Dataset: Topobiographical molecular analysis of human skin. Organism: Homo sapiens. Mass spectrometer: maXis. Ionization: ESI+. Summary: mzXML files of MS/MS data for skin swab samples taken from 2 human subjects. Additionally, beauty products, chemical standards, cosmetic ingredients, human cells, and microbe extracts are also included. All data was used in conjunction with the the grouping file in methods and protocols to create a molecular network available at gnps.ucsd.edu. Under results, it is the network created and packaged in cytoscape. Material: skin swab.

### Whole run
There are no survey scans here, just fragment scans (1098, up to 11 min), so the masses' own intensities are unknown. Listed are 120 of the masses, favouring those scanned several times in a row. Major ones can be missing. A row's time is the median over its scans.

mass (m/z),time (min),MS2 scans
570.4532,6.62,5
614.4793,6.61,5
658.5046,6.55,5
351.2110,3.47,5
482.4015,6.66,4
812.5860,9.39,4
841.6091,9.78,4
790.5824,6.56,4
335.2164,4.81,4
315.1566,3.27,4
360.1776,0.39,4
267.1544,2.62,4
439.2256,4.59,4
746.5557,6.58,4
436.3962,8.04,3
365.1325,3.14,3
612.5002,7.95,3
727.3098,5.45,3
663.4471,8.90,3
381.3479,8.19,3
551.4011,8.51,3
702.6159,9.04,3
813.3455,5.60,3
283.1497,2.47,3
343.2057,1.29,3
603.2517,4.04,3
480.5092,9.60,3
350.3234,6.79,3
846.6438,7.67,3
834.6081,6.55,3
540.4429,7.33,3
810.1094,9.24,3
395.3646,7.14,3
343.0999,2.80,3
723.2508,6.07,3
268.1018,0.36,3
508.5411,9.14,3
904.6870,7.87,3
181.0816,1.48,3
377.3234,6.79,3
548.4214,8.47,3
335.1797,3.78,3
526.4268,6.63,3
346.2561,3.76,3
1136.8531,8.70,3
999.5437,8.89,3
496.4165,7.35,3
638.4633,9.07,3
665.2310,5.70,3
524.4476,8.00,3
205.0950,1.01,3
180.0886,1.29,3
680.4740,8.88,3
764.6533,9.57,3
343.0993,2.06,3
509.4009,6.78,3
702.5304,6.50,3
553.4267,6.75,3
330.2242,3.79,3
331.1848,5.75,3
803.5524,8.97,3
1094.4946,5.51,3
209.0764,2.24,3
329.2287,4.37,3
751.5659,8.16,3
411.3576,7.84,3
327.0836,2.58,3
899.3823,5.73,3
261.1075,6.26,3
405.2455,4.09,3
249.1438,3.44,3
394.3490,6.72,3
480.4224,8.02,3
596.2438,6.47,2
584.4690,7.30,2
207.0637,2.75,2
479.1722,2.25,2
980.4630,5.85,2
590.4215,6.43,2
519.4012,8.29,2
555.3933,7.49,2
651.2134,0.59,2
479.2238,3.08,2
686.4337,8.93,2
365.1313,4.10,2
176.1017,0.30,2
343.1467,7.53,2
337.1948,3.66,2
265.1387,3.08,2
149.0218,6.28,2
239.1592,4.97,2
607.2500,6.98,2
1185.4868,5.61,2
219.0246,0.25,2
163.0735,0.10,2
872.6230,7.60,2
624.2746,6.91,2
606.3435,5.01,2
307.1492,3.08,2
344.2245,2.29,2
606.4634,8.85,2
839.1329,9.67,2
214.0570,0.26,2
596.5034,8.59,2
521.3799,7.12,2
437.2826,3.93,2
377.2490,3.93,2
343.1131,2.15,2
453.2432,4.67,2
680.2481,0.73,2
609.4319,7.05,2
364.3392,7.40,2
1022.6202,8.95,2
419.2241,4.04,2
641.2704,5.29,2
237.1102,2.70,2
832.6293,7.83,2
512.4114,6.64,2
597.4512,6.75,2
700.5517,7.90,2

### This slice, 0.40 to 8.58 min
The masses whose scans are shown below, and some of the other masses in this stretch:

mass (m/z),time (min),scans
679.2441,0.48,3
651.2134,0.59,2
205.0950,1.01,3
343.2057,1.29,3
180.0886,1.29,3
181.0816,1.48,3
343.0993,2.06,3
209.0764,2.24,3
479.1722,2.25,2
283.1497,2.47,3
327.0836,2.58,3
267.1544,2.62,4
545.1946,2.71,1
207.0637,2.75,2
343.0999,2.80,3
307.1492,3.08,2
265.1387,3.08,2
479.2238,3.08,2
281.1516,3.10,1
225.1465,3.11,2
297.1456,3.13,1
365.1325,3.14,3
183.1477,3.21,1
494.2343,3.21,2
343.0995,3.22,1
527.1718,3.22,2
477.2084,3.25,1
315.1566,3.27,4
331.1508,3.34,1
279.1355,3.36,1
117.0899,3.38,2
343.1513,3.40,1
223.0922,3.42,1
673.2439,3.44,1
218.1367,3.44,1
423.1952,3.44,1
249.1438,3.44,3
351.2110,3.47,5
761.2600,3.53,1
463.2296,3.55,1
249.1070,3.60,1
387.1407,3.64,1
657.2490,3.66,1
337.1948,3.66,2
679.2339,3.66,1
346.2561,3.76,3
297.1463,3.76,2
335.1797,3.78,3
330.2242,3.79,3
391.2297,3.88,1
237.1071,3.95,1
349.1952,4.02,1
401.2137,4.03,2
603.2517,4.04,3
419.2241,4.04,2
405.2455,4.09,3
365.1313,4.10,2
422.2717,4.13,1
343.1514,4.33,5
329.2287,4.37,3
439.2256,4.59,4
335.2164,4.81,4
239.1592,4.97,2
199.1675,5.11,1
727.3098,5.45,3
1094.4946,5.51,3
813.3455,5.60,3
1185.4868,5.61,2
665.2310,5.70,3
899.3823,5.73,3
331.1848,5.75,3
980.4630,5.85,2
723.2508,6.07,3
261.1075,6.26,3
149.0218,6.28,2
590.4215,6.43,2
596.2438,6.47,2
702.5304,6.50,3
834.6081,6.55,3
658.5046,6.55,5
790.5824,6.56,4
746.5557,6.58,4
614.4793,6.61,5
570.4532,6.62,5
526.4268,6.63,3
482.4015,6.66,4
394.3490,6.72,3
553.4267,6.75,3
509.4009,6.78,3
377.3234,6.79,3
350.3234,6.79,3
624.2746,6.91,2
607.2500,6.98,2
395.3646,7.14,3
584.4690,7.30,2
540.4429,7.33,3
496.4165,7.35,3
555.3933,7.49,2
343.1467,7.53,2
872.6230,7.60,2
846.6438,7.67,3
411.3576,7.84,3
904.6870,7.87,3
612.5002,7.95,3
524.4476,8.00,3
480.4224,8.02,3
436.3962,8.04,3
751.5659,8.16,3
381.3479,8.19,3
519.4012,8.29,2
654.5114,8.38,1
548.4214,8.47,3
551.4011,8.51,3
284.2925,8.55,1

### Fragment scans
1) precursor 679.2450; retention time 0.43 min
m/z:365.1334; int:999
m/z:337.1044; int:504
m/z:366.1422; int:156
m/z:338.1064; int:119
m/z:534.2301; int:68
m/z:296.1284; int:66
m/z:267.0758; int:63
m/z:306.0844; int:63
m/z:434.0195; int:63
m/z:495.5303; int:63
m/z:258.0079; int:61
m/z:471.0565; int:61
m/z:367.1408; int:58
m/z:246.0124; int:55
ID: Ion formula probably C35H35N8O5S+. Confidence 0.58.
Candidates for C35H34N8O5S [M+H]+, with the chance of each: [C-]#[N+]C(=Cc1cc2c(s1)-c1ccc(N(C)CCOC(=O)NCc3ccc(COc4nc(N)nc5nc[nH]c45)cc3)cc1C2(C)C)C(=O)OC: 0.35 | COC(=O)C(C#N)=Cc1cc2c(s1)-c1ccc(N(C)CCOC(=O)NCc3ccc(COc4nc(N)nc5nc[nH]c45)cc3)cc1C2(C)C: 0.08 | not listed: 0.57
Assigned peaks: 471.0565 C21H11N8O4S+

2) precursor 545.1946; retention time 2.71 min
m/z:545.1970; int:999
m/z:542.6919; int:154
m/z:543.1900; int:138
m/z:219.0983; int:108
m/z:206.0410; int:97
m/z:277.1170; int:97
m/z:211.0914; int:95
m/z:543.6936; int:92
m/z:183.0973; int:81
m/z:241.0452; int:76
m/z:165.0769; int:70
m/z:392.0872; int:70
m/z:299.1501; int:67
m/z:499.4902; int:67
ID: Ion formula probably C26H34NaO11+. This ion alone may not settle the call.

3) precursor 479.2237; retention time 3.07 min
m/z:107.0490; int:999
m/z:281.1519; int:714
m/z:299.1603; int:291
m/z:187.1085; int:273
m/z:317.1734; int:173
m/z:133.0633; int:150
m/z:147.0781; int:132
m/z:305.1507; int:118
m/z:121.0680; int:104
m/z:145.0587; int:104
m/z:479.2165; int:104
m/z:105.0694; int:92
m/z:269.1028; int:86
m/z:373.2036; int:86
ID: Ion formula probably C25H35O9+. Confidence 0.58.
Candidates for C25H34O9 [M+H]+, with the chance of each: OCC1OC(OC(CCc2ccc(O)cc2)CC(O)CCc2ccc(O)cc2)C(O)C(O)C1O: 0.39 | OCC1OC(OC(CCc2ccc(O)cc2)C(O)CCCc2ccc(O)cc2)C(O)C(O)C1O: 0.03 | not listed: 0.58
Assigned peaks: 317.1734 C19H25O4+ | 299.1603 C19H23O3+ | 281.1519 C19H21O2+ | 269.1028 C13H17O6+ | 187.1085 C13H15O+ | 147.0781 C10H11O+ | 133.0633 C9H9O+ | 107.0490 C7H7O+ | 105.0694 C8H9+

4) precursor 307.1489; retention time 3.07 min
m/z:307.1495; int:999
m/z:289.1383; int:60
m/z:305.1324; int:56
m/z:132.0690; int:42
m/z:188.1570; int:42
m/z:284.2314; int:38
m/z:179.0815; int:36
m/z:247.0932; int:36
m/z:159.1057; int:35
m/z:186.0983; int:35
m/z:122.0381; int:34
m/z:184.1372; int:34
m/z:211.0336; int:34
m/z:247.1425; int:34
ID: Ion formula probably C15H24NaO5+. This ion alone may not settle the call.

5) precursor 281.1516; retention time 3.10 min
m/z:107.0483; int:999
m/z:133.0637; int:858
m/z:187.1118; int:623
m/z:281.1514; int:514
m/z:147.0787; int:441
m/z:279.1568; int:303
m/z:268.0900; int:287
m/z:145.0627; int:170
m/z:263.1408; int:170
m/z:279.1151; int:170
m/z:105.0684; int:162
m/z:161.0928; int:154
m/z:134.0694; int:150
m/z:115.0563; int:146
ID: Ion formula probably C19H21O2+. Confidence 0.56.
Assigned peaks: 281.1514 C19H21O2+ precursor | 263.1408 C19H19O+ (H2O lost) | 187.1118 C13H15O+ (C6H6O lost) | 147.0787 C10H11O+ | 145.0627 C10H9O+ | 133.0637 C9H9O+ | 107.0483 C7H7O+ | 105.0684 C8H9+

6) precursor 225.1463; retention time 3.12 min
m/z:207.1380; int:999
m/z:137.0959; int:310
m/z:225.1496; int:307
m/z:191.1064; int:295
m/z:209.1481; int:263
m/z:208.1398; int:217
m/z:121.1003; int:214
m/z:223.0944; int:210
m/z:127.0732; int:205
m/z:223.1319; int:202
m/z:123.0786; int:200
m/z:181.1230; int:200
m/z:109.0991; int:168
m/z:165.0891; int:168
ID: Ion formula probably C13H21O3+. Confidence 0.55.
Assigned peaks: 225.1496 C13H21O3+ precursor | 207.1380 C13H19O2+ (H2O lost) | 191.1064 C12H15O2+ | 181.1230 C11H17O2+ (C2H4O lost) | 165.0891 C10H13O2+ (C3H8O lost) | 137.0959 C9H13O+ (C4H8O2 lost) | 127.0732 C7H11O2+ (C6H10O lost) | 123.0786 C8H11O+ | 121.1003 C9H13+ | 109.0991 C8H13+

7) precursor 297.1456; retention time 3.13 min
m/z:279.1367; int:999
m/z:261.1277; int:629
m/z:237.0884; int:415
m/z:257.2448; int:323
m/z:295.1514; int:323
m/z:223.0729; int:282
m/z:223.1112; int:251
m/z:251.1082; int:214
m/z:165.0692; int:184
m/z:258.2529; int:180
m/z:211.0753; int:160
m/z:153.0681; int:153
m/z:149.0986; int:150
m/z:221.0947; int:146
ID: Ion formula probably C19H21O3+. A better scan would help confirm this. Confidence 0.80.
Assigned peaks: 279.1367 C19H19O2+ (H2O lost) | 261.1277 C19H17O+ (2 H2O lost) | 251.1082 C17H15O2+ (C2H6O lost) | 237.0884 C16H13O2+ (C3H8O lost) | 223.1112 C16H15O+ (C3H6O2 lost) | 223.0729 C15H11O2+ (C4H10O lost) | 221.0947 C16H13O+ (C3H8O2 lost) | 211.0753 C14H11O2+ (C5H10O lost) | 165.0692 C13H9+ | 153.0681 C12H9+

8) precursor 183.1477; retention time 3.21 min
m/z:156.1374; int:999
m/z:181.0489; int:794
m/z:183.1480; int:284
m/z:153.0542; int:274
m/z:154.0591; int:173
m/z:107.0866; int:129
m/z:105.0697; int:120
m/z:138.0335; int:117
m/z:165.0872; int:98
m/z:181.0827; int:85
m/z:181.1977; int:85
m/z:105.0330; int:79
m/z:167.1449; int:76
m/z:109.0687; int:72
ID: Ion formula probably C10H19N2O+. A better scan would help confirm this.

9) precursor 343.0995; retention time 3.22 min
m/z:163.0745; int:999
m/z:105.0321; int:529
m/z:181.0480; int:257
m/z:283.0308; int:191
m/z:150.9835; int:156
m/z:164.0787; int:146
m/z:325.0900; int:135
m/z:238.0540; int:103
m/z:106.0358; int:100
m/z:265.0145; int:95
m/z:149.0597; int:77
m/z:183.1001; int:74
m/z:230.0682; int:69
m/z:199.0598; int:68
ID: Ion C15H19O9+, likely [M+H-H2O]+ of C15H20O10; structure open. A better scan would help confirm this. Confidence 0.71.
Candidates for C15H20O10 [M+H-H2O]+, with the chance of each: COc1cc(C(=O)OCC2OC(O)C(O)C(O)C2O)cc(OC)c1O: 0.25 | Benzoic acid + 1O, 2MeO, O-Hex, COc1cc(C(=O)OC2OC(CO)C(O)C(O)C2O)cc(OC)c1O: 0.07 | Glucosyringic acid, COc1cc(C(=O)O)cc(OC)c1OC1OC(CO)C(O)C(O)C1O: 0.06 | not listed: 0.62
Assigned peaks: 325.0900 C15H17O8+ (H2O lost) | 199.0598 C9H11O5+ | 183.1001 C10H15O3+ | 181.0480 C9H9O4+ | 163.0745 C10H11O2+ | 149.0597 C9H9O2+ | 105.0321 C7H5O+

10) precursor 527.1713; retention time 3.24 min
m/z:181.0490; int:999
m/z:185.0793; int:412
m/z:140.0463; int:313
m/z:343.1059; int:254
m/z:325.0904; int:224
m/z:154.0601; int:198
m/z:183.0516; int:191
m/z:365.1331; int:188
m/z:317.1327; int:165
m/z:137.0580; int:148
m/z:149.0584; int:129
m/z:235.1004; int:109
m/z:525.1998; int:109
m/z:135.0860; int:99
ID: Ion formula probably C24H31O13+. A better scan would help confirm this. Confidence 0.79.
Candidates for C24H30O13 [M+H]+, with the chance of each: COc1cc(C(=O)OCC2OC(Oc3cc(OC)c(OC)c(OC)c3)C(O)C(O)C2O)cc(OC)c1O: 0.21 | not listed: 0.79
Assigned peaks: 365.1331 C22H21O5+ | 325.0904 C15H17O8+ | 185.0793 C9H13O4+ | 181.0490 C9H9O4+ | 149.0584 C9H9O2+ | 137.0580 C8H9O2+

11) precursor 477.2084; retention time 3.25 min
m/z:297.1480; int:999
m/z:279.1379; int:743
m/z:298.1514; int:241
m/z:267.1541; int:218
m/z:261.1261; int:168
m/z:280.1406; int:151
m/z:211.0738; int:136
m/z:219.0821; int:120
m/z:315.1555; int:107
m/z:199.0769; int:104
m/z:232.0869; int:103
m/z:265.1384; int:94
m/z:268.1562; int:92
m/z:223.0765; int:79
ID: Ion formula probably C25H33O9+. Confidence 0.53.
Assigned peaks: 315.1555 C19H23O4+ | 297.1480 C19H21O3+ | 279.1379 C19H19O2+ | 261.1261 C19H17O+ | 223.0765 C15H11O2+ | 211.0738 C14H11O2+

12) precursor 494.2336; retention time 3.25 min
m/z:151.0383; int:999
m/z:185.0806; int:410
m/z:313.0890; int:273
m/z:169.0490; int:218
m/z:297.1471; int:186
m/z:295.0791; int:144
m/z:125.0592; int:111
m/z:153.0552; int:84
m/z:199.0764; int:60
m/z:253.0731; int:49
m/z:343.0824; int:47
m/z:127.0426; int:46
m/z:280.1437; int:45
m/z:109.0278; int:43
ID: Tentatively O=C(CCc1ccc(O)cc1)CC(CCc1ccc(O)cc1)OC1OC(CO)C(O)C(O)C1O or a related isomer (C25H32O9, [M+NH4]+). A better scan would help confirm this. Confidence 0.55.
Assigned peaks: 313.0890 C14H17O8+ | 297.1471 C19H21O3+ | 295.0791 C14H15O7+ | 199.0764 C13H11O2+ | 185.0806 C9H13O4+ | 169.0490 C8H9O4+ | 153.0552 C8H9O3+ | 151.0383 C8H7O3+ | 125.0592 C7H9O2+ | 109.0278 C6H5O2+

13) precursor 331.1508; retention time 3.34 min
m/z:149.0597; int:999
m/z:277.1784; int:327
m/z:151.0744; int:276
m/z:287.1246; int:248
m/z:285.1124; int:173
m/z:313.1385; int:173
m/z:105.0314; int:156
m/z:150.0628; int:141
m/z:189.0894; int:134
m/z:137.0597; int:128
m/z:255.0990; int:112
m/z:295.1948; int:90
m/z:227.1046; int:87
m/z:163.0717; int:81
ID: Tentatively Tetrahydrosappanone A Trimethyl Ether, COc1ccc2c(c1)OCC(Cc1ccc(OC)c(OC)c1)C2O or a related isomer (C19H22O5, [M+H]+). Confidence 0.56.
Candidates for C19H22O5 [M+H]+, with the chance of each: Tetrahydrosappanone A Trimethyl Ether, COc1ccc2c(c1)OCC(Cc1ccc(OC)c(OC)c1)C2O: 0.45 | not listed: 0.55
Assigned peaks: 313.1385 C19H21O4+ (H2O lost) | 287.1246 C17H19O4+ (C2H4O lost) | 285.1124 C17H17O4+ (C2H6O lost) | 255.0990 C16H15O3+ (C3H8O2 lost) | 227.1046 C15H15O2+ | 189.0894 C12H13O2+ | 151.0744 C9H11O2+ | 149.0597 C9H9O2+ | 137.0597 C8H9O2+ | 105.0314 C7H5O+

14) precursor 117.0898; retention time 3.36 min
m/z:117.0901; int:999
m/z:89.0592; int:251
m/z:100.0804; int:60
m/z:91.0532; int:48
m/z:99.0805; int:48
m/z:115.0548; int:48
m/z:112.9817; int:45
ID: The ion is C6H13O2+. A better scan would help confirm this. Confidence 0.94.
Candidates for C6H12O2 [M+H]+, with the chance of each: Butyl acetate, CCCCOC(C)=O: 0.24 | ethyl butanoate, CCCC(=O)OCC: 0.15 | Ethyl isobutyrate, CCOC(=O)C(C)C: 0.12 | not listed: 0.49
Assigned peaks: 117.0901 C6H13O2+ precursor | 99.0805 C6H11O+ (H2O lost) | 89.0592 C4H9O2+ (C2H4 lost)

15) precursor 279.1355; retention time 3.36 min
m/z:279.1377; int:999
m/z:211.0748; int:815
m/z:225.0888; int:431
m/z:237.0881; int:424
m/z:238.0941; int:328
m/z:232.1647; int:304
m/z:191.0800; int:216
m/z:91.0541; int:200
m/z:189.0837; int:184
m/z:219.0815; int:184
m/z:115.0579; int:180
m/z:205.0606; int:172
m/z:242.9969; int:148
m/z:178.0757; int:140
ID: Ion formula probably C19H19O2+. Possibly formed in the source.

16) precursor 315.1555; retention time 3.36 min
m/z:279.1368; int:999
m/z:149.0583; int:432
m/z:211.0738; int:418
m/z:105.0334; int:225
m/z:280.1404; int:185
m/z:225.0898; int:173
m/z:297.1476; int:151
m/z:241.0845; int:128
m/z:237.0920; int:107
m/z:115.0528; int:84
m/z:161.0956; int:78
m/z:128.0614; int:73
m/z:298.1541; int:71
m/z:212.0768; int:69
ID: Likely calcium adduct ion: CaC13H27N2O4+. Confidence 0.55.

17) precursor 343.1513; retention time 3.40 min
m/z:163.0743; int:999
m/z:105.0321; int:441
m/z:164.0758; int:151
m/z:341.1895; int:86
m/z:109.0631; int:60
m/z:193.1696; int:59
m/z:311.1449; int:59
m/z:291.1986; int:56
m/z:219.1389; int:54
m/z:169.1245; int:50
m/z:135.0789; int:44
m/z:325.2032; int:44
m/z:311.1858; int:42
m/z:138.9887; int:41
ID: [M+H]+ of C20H22O5; probably Di(propylene glycol) dibenzoate, CC(COCC(C)OC(=O)c1ccccc1)OC(=O)c1ccccc1 or a near isomer. Confidence 0.74. Likely class: Benzene and substituted derivatives.
Candidates for C20H22O5 [M+H]+, with the chance of each: Di(propylene glycol) dibenzoate, CC(COCC(C)OC(=O)c1ccccc1)OC(=O)c1ccccc1: 0.45 | 3-(3-benzoyloxypropoxy)propyl benzoate, O=C(OCCCOCCCOC(=O)c1ccccc1)c1ccccc1: 0.09 | 2-(2-benzoyloxypropoxy)propyl benzoate, CC(COC(=O)c1ccccc1)OCC(C)OC(=O)c1ccccc1: 0.08 | not listed: 0.38
Assigned peaks: 219.1389 C14H19O2+ | 163.0743 C10H11O2+ | 135.0789 C9H11O+ | 109.0631 C7H9O+ | 105.0321 C7H5O+

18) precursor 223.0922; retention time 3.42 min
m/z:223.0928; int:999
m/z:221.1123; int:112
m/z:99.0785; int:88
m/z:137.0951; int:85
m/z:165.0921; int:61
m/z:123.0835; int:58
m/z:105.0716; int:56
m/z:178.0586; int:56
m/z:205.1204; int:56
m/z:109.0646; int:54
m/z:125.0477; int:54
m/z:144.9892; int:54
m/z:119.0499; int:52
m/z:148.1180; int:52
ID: Ion formula probably C10H16NaO4+. This ion alone may not settle the call.

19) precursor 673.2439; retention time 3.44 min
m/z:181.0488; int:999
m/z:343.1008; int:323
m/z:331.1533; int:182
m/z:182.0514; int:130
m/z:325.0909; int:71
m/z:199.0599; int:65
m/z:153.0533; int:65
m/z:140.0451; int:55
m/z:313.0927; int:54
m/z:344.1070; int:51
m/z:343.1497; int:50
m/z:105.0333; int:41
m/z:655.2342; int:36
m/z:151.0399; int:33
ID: Ion C34H41O14+, likely [M+H]+ of C34H40O14; structure open. Confidence 0.85.
Assigned peaks: 343.1008 C15H19O9+ | 331.1533 C19H23O5+ | 325.0909 C15H17O8+ | 313.0927 C14H17O8+ | 199.0599 C9H11O5+ | 181.0488 C9H9O4+ | 153.0533 C8H9O3+ | 105.0333 C7H5O+

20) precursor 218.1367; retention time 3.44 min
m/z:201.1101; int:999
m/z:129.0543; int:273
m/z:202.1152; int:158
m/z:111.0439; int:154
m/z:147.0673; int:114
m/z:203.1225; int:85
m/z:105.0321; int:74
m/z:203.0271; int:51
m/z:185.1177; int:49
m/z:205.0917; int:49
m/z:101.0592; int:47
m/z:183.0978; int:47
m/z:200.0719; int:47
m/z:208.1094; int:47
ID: Ion formula probably C10H20NO4+. Confidence 0.84.
Assigned peaks: 201.1101 C10H17O4+ (NH3 lost) | 129.0543 C6H9O3+ (C4H11NO lost) | 111.0439 C6H7O2+ | 105.0321 C7H5O+ | 101.0592 C5H9O2+

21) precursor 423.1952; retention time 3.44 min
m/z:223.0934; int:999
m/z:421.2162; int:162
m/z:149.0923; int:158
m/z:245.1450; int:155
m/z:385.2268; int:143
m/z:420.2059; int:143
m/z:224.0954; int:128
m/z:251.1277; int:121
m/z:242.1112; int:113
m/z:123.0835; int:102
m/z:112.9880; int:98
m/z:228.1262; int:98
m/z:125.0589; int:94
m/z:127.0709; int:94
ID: Ion formula probably C20H32NaO8+. A better scan would help confirm this. Confidence 0.67.
Assigned peaks: 251.1277 C14H19O4+ | 149.0923 C8H14NaO+ | 127.0709 C5H12NaO2+ | 125.0589 C7H9O2+ | 112.9880 C4HO4+

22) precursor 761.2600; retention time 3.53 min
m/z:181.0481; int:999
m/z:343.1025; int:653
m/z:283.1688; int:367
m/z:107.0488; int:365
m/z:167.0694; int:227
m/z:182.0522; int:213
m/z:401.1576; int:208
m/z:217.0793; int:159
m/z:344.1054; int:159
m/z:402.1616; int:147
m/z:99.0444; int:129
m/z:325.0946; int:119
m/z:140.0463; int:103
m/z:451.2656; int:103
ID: Ion C37H45O17+, likely [M+H]+ of C37H44O17; structure open. A better scan would help confirm this. Confidence 0.86.
Candidates for C37H44O17 [M+H]+, with the chance of each: COc1cc(C(=O)OCC2OC(Oc3c(OC)cc(C4OCC5C(c6cc(OC)c(O)c(OC)c6)OCC45)cc3OC)C(O)C(O)C2O)cc(OC)c1O (in silico): 0.17 | not listed: 0.83
Assigned peaks: 401.1576 C22H25O7+ | 343.1025 C15H19O9+ | 283.1688 C19H23O2+ | 181.0481 C9H9O4+ | 167.0694 C9H11O3+ | 107.0488 C7H7O+ | 99.0444 C5H7O2+

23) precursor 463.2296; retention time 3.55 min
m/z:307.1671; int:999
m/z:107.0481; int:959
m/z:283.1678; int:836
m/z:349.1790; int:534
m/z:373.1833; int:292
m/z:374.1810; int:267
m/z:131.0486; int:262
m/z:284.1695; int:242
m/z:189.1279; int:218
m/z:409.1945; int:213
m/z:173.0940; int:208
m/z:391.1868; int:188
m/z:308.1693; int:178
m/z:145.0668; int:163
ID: Ion C25H35O8+, likely [M+H]+ of C25H34O8; structure open. Confidence 0.96.
Candidates for C25H34O8 [M+H]+, with the chance of each: OCC1OC(OC(CCCCc2ccc(O)cc2)CCc2ccc(O)cc2)C(O)C(O)C1O: 0.10 | not listed: 0.90
Assigned peaks: 409.1945 C25H29O5+ (3 H2O lost) | 391.1868 C25H27O4+ | 373.1833 C18H29O8+ (C7H6 lost) | 349.1790 C23H25O3+ | 283.1678 C19H23O2+ | 189.1279 C13H17O+ | 173.0940 C12H13O+ | 131.0486 C9H7O+ | 107.0481 C7H7O+

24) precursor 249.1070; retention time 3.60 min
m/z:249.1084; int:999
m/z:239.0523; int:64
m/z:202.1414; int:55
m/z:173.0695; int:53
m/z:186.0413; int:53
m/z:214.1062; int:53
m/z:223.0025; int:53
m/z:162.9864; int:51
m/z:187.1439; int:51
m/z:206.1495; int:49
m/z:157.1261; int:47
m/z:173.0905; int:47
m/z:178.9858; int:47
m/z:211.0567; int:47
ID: The ion is C12H18NaO4+. This ion alone may not settle the call.

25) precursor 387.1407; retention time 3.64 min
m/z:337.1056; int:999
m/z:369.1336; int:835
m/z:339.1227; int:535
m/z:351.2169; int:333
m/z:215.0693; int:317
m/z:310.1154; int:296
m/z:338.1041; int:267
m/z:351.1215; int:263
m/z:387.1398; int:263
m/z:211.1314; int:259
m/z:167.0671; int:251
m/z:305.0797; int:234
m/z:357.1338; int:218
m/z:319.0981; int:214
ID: Ion formula probably C21H23O7+. Confidence 0.56.
Candidates for C21H22O7 [M+H]+, with the chance of each: COc1cc(C2Oc3c(OC)cc(C=CC=O)cc3C2CO)cc(OC)c1O: 0.27 | not listed: 0.73
Assigned peaks: 387.1398 C21H23O7+ precursor | 369.1336 C21H21O6+ (H2O lost) | 357.1338 C20H21O6+ (CH2O lost) | 351.1215 C21H19O5+ (2 H2O lost) | 339.1227 C20H19O5+ (CH4O2 lost) | 337.1056 C20H17O5+ | 319.0981 C20H15O4+ | 305.0797 C19H13O4+ | 215.0693 C13H11O3+

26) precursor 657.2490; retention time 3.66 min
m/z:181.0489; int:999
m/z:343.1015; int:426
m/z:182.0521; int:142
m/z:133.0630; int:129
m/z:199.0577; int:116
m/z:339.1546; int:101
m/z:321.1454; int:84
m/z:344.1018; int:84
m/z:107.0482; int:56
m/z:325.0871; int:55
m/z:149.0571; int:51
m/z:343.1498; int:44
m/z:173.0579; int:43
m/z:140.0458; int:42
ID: Ion C34H41O13+, likely [M+H]+ of C34H40O13; structure open. Confidence 0.78.
Candidates for C34H40O13 [M+H]+, with the chance of each: COc1cc(C(=O)OCC2OC(OC(CCc3ccc(O)cc3)CC(=O)CCc3ccc(O)cc3)C(O)C(O)C2O)cc(OC)c1O (in silico): 0.12 | not listed: 0.88
Assigned peaks: 343.1015 C15H19O9+ | 339.1546 C21H23O4+ | 321.1454 C21H21O3+ | 199.0577 C9H11O5+ | 181.0489 C9H9O4+ | 173.0579 C11H9O2+ | 149.0571 C9H9O2+ | 133.0630 C9H9O+ | 107.0482 C7H7O+

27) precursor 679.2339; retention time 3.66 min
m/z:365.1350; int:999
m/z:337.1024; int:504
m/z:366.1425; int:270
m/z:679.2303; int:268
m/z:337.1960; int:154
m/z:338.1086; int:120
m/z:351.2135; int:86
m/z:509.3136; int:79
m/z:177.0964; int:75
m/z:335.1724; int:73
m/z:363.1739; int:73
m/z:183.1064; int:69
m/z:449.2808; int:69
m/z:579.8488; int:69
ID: Ion C34H40NaO13+, likely [M+Na]+ of C34H40O13; structure open. This ion alone may not settle the call. Confidence 0.85.

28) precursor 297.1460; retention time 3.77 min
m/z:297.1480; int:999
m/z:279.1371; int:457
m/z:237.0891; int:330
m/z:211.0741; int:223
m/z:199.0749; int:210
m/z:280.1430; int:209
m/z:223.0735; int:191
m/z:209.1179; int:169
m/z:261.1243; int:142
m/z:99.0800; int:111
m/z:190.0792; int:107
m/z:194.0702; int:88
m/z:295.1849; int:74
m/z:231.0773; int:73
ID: Ion C19H21O3+, likely [M+H]+ of C19H20O3; structure open. A better scan would help confirm this. Confidence 0.85.
Assigned peaks: 297.1480 C19H21O3+ precursor | 279.1371 C19H19O2+ (H2O lost) | 261.1243 C19H17O+ (2 H2O lost) | 237.0891 C16H13O2+ (C3H8O lost) | 231.0773 C17H11O+ | 223.0735 C15H11O2+ (C4H10O lost) | 211.0741 C14H11O2+ (C5H10O lost) | 209.1179 C12H17O3+ (C7H4 lost) | 199.0749 C13H11O2+ (C6H10O lost) | 99.0800 C6H11O+

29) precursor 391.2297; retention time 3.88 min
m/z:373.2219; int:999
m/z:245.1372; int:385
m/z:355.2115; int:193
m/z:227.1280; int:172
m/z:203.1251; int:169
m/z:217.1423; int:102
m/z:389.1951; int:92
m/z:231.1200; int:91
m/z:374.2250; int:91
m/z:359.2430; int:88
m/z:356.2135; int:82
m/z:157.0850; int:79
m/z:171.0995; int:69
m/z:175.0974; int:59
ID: Ion formula probably C19H35O8+.
Assigned peaks: 373.2219 C19H33O7+ (H2O lost) | 355.2115 C19H31O6+ (2 H2O lost) | 245.1372 C12H21O5+ | 231.1200 C11H19O5+ | 227.1280 C12H19O4+ | 217.1423 C11H21O4+ | 203.1251 C10H19O4+ | 175.0974 C8H15O4+ | 171.0995 C9H15O3+ | 157.0850 C8H13O3+

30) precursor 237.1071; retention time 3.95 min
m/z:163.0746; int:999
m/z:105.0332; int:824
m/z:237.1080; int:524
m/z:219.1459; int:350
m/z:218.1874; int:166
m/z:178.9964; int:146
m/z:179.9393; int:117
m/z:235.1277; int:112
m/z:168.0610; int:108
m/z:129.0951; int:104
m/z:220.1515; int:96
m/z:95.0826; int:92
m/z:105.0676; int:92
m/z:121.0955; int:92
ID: Ion formula probably C11H18NaO4+. This ion alone may not settle the call. Confidence 0.78.
Assigned peaks: 237.1080 C11H18NaO4+ precursor | 163.0746 C10H11O2+ | 105.0332 C7H5O+

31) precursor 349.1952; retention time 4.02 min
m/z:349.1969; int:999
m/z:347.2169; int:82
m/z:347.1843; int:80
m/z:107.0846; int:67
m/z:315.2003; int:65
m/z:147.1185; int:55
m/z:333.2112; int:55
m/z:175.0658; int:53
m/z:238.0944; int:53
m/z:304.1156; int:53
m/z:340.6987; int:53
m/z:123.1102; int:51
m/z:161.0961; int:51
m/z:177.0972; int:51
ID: Ion formula probably C18H30NaO5+. This ion alone may not settle the call.

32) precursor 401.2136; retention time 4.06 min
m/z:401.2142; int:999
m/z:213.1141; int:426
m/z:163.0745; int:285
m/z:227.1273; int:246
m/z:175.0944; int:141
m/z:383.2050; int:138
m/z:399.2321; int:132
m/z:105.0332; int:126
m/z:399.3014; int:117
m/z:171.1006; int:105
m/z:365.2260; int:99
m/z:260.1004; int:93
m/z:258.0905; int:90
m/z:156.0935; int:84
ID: Ion formula probably C20H33O8+. A better scan would help confirm this.

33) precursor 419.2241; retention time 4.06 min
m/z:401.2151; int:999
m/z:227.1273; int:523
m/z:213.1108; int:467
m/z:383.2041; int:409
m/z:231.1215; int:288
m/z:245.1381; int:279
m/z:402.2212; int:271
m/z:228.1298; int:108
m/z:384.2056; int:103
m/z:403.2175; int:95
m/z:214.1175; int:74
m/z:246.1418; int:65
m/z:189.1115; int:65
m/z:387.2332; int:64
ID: Ion formula probably C20H35O9+.
Assigned peaks: 401.2151 C20H33O8+ (H2O lost) | 383.2041 C20H31O7+ (2 H2O lost) | 245.1381 C12H21O5+ | 231.1215 C11H19O5+ | 227.1273 C12H19O4+ | 213.1108 C11H17O4+ | 189.1115 C9H17O4+

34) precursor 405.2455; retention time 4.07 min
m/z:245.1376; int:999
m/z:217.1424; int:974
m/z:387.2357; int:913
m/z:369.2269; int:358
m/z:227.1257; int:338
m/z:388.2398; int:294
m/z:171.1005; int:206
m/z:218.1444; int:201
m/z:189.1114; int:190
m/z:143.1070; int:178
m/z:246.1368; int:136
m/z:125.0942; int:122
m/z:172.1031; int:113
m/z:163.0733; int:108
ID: Ion formula probably C20H37O8+.
Assigned peaks: 387.2357 C20H35O7+ (H2O lost) | 369.2269 C20H33O6+ (2 H2O lost) | 245.1376 C12H21O5+ | 227.1257 C12H19O4+ | 217.1424 C11H21O4+ | 189.1114 C9H17O4+ | 171.1005 C9H15O3+ | 163.0733 C10H11O2+ | 143.1070 C8H15O2+ | 125.0942 C8H13O+

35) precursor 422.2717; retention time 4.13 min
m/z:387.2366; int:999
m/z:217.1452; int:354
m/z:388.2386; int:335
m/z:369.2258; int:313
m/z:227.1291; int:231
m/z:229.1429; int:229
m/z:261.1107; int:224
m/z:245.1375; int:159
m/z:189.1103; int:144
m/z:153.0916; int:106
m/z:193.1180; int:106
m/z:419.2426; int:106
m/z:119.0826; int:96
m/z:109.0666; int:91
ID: Ion formula probably C21H38F2NO5+. A better scan would help confirm this. Confidence 0.72.
Assigned peaks: 369.2258 C21H31F2O3+ (2 H2O + NH3 lost) | 261.1107 C12H18FO5+ | 245.1375 C12H21O5+ | 229.1429 C12H21O4+ | 189.1103 C9H17O4+ | 109.0666 C4H10FO2+

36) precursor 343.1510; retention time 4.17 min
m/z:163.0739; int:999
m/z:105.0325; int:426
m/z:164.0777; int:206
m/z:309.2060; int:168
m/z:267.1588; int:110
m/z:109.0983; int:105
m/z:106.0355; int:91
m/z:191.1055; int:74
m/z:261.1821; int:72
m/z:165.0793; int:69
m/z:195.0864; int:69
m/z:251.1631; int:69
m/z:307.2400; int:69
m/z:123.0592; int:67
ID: [M+H]+ of C20H22O5; best candidate, uncertain: Di(propylene glycol) dibenzoate, CC(COCC(C)OC(=O)c1ccccc1)OC(=O)c1ccccc1. Confidence 0.51.
Candidates for C20H22O5 [M+H]+, with the chance of each: Di(propylene glycol) dibenzoate, CC(COCC(C)OC(=O)c1ccccc1)OC(=O)c1ccccc1: 0.51 | 3-(3-benzoyloxypropoxy)propyl benzoate, O=C(OCCCOCCCOC(=O)c1ccccc1)c1ccccc1: 0.07 | 2-(2-benzoyloxypropoxy)propyl benzoate, CC(COC(=O)c1ccccc1)OCC(C)OC(=O)c1ccccc1: 0.07 | not listed: 0.35
Assigned peaks: 191.1055 C12H15O2+ | 163.0739 C10H11O2+ | 105.0325 C7H5O+

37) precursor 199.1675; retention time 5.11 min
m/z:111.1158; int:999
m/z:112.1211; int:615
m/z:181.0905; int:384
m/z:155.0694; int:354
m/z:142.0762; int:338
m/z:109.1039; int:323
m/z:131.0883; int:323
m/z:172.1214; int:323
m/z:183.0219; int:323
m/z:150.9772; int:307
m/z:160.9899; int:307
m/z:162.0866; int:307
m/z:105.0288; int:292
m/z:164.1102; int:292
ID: Ion formula probably C12H23O2+. A better scan would help confirm this.

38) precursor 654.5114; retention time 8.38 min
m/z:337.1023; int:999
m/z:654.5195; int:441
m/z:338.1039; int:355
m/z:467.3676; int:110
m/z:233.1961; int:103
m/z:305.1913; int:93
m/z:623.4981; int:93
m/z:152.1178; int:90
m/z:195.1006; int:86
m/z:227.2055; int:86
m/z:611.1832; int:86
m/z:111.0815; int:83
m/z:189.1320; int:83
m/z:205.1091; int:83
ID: Ion formula probably C34H72NO10+. A better scan would help confirm this.

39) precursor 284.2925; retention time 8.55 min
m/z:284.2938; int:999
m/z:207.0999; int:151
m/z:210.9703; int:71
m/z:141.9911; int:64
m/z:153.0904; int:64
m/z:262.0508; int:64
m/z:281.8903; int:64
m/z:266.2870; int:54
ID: Ion formula probably C18H38NO+. A better scan would help confirm this.

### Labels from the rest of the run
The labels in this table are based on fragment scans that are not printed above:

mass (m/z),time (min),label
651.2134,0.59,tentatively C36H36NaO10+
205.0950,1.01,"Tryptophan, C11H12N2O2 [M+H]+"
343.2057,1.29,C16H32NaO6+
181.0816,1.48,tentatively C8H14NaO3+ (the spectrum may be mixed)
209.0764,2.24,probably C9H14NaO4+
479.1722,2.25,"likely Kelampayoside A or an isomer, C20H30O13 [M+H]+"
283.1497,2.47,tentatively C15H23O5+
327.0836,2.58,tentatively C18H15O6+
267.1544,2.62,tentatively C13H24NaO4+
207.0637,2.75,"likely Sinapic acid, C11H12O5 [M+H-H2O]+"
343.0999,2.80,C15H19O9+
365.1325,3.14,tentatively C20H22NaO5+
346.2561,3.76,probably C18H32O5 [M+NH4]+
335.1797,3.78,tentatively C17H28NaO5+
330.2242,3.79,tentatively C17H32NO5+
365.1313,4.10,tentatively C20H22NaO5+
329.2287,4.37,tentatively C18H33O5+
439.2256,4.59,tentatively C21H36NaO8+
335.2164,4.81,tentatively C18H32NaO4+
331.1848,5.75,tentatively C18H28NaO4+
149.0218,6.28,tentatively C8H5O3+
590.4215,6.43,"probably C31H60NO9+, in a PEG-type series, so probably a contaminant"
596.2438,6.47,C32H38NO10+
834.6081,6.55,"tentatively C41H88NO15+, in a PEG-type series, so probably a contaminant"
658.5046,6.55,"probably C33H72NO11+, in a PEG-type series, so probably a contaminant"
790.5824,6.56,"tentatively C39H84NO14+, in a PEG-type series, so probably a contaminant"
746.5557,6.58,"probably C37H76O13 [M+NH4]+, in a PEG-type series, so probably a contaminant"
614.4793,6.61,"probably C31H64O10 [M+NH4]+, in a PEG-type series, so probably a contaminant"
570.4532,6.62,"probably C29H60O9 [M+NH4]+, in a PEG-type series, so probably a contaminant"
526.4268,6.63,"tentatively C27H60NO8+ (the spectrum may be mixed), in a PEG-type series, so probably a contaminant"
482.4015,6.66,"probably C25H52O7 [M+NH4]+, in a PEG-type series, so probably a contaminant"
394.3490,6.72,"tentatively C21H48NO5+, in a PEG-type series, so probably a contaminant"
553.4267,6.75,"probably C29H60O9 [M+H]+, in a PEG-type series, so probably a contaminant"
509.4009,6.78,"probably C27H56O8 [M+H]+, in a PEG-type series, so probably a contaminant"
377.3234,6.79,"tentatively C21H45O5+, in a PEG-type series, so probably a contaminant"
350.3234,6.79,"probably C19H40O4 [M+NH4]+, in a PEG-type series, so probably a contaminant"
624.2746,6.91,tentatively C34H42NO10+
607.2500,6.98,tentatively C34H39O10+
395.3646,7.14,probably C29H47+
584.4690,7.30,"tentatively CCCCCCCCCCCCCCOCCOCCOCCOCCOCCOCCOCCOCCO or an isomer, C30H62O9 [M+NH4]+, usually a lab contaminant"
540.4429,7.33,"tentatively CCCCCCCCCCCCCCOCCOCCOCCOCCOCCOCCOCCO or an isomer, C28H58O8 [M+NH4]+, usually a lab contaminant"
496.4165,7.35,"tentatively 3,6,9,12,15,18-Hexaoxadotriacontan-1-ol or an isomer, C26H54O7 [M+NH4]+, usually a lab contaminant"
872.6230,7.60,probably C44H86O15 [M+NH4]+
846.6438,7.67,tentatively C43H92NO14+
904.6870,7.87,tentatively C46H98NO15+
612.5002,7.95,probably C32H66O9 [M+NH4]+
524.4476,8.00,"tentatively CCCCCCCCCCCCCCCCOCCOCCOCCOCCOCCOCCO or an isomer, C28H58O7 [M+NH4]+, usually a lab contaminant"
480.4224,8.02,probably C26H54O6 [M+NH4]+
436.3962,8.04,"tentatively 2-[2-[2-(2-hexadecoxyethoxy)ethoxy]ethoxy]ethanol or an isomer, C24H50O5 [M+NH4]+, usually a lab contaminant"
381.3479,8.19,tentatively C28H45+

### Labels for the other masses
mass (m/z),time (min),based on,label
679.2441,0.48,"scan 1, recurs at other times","tentatively C35H35N8O5S+ (perhaps background, or a peak's tail)"
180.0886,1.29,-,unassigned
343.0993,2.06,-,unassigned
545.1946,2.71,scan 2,tentatively C26H34NaO11+
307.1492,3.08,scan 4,tentatively C15H24NaO5+
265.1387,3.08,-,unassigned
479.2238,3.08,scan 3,tentatively C25H35O9+
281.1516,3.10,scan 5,tentatively C19H21O2+
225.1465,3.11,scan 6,tentatively C13H21O3+
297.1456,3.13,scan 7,tentatively C19H21O3+
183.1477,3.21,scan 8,tentatively C10H19N2O+
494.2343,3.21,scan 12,"tentatively O=C(CCc1ccc(O)cc1)CC(CCc1ccc(O)cc1)OC1OC(CO)C(O)C(O)C1O or an isomer, C25H32O9 [M+NH4]+"
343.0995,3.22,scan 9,probably C15H20O10 [M+H-H2O]+
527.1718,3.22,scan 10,tentatively C24H31O13+
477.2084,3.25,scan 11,tentatively C25H33O9+
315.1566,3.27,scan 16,probably a calcium adduct ion
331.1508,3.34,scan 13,"tentatively Tetrahydrosappanone A Trimethyl Ether or an isomer, C19H22O5 [M+H]+"
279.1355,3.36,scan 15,tentatively C19H19O2+
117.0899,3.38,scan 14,probably C6H13O2+
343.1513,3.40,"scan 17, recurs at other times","likely Di(propylene glycol) dibenzoate or an isomer, C20H22O5 [M+H]+, usually a lab contaminant (perhaps background, or a peak's tail)"
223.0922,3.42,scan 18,tentatively C10H16NaO4+
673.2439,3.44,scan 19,probably C34H40O14 [M+H]+
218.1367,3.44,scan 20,tentatively C10H20NO4+
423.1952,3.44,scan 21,tentatively C20H32NaO8+
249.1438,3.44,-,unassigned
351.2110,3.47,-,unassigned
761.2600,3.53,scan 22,probably C37H44O17 [M+H]+
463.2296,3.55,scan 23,probably C25H34O8 [M+H]+
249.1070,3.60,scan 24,probably C12H18NaO4+
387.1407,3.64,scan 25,tentatively C21H23O7+
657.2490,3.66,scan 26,probably C34H40O13 [M+H]+
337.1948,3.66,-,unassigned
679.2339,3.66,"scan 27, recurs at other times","probably C34H40O13 [M+Na]+ (perhaps background, or a peak's tail)"
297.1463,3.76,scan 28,probably C19H20O3 [M+H]+
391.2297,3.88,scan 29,tentatively C19H35O8+
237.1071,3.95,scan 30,tentatively C11H18NaO4+
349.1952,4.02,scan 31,tentatively C18H30NaO5+
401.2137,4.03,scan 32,tentatively C20H33O8+
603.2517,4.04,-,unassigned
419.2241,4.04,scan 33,tentatively C20H35O9+
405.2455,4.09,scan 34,tentatively C20H37O8+
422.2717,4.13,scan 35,tentatively C21H38F2NO5+
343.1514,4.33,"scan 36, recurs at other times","tentatively Di(propylene glycol) dibenzoate, C20H22O5 [M+H]+, usually a lab contaminant (perhaps background, or a peak's tail)"
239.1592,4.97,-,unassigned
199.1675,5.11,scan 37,tentatively C12H23O2+
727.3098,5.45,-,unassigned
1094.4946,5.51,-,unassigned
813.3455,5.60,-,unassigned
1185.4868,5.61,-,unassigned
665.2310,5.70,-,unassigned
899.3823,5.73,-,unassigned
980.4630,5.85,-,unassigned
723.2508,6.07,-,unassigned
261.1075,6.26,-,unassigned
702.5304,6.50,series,"likely an ethoxylated polymer, in a series 44.026 Da apart in neutral mass"
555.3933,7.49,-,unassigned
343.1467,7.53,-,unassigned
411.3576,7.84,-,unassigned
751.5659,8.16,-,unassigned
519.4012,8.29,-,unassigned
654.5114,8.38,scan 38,tentatively C34H72NO10+
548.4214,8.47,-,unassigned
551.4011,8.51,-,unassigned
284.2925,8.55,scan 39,tentatively C18H38NO+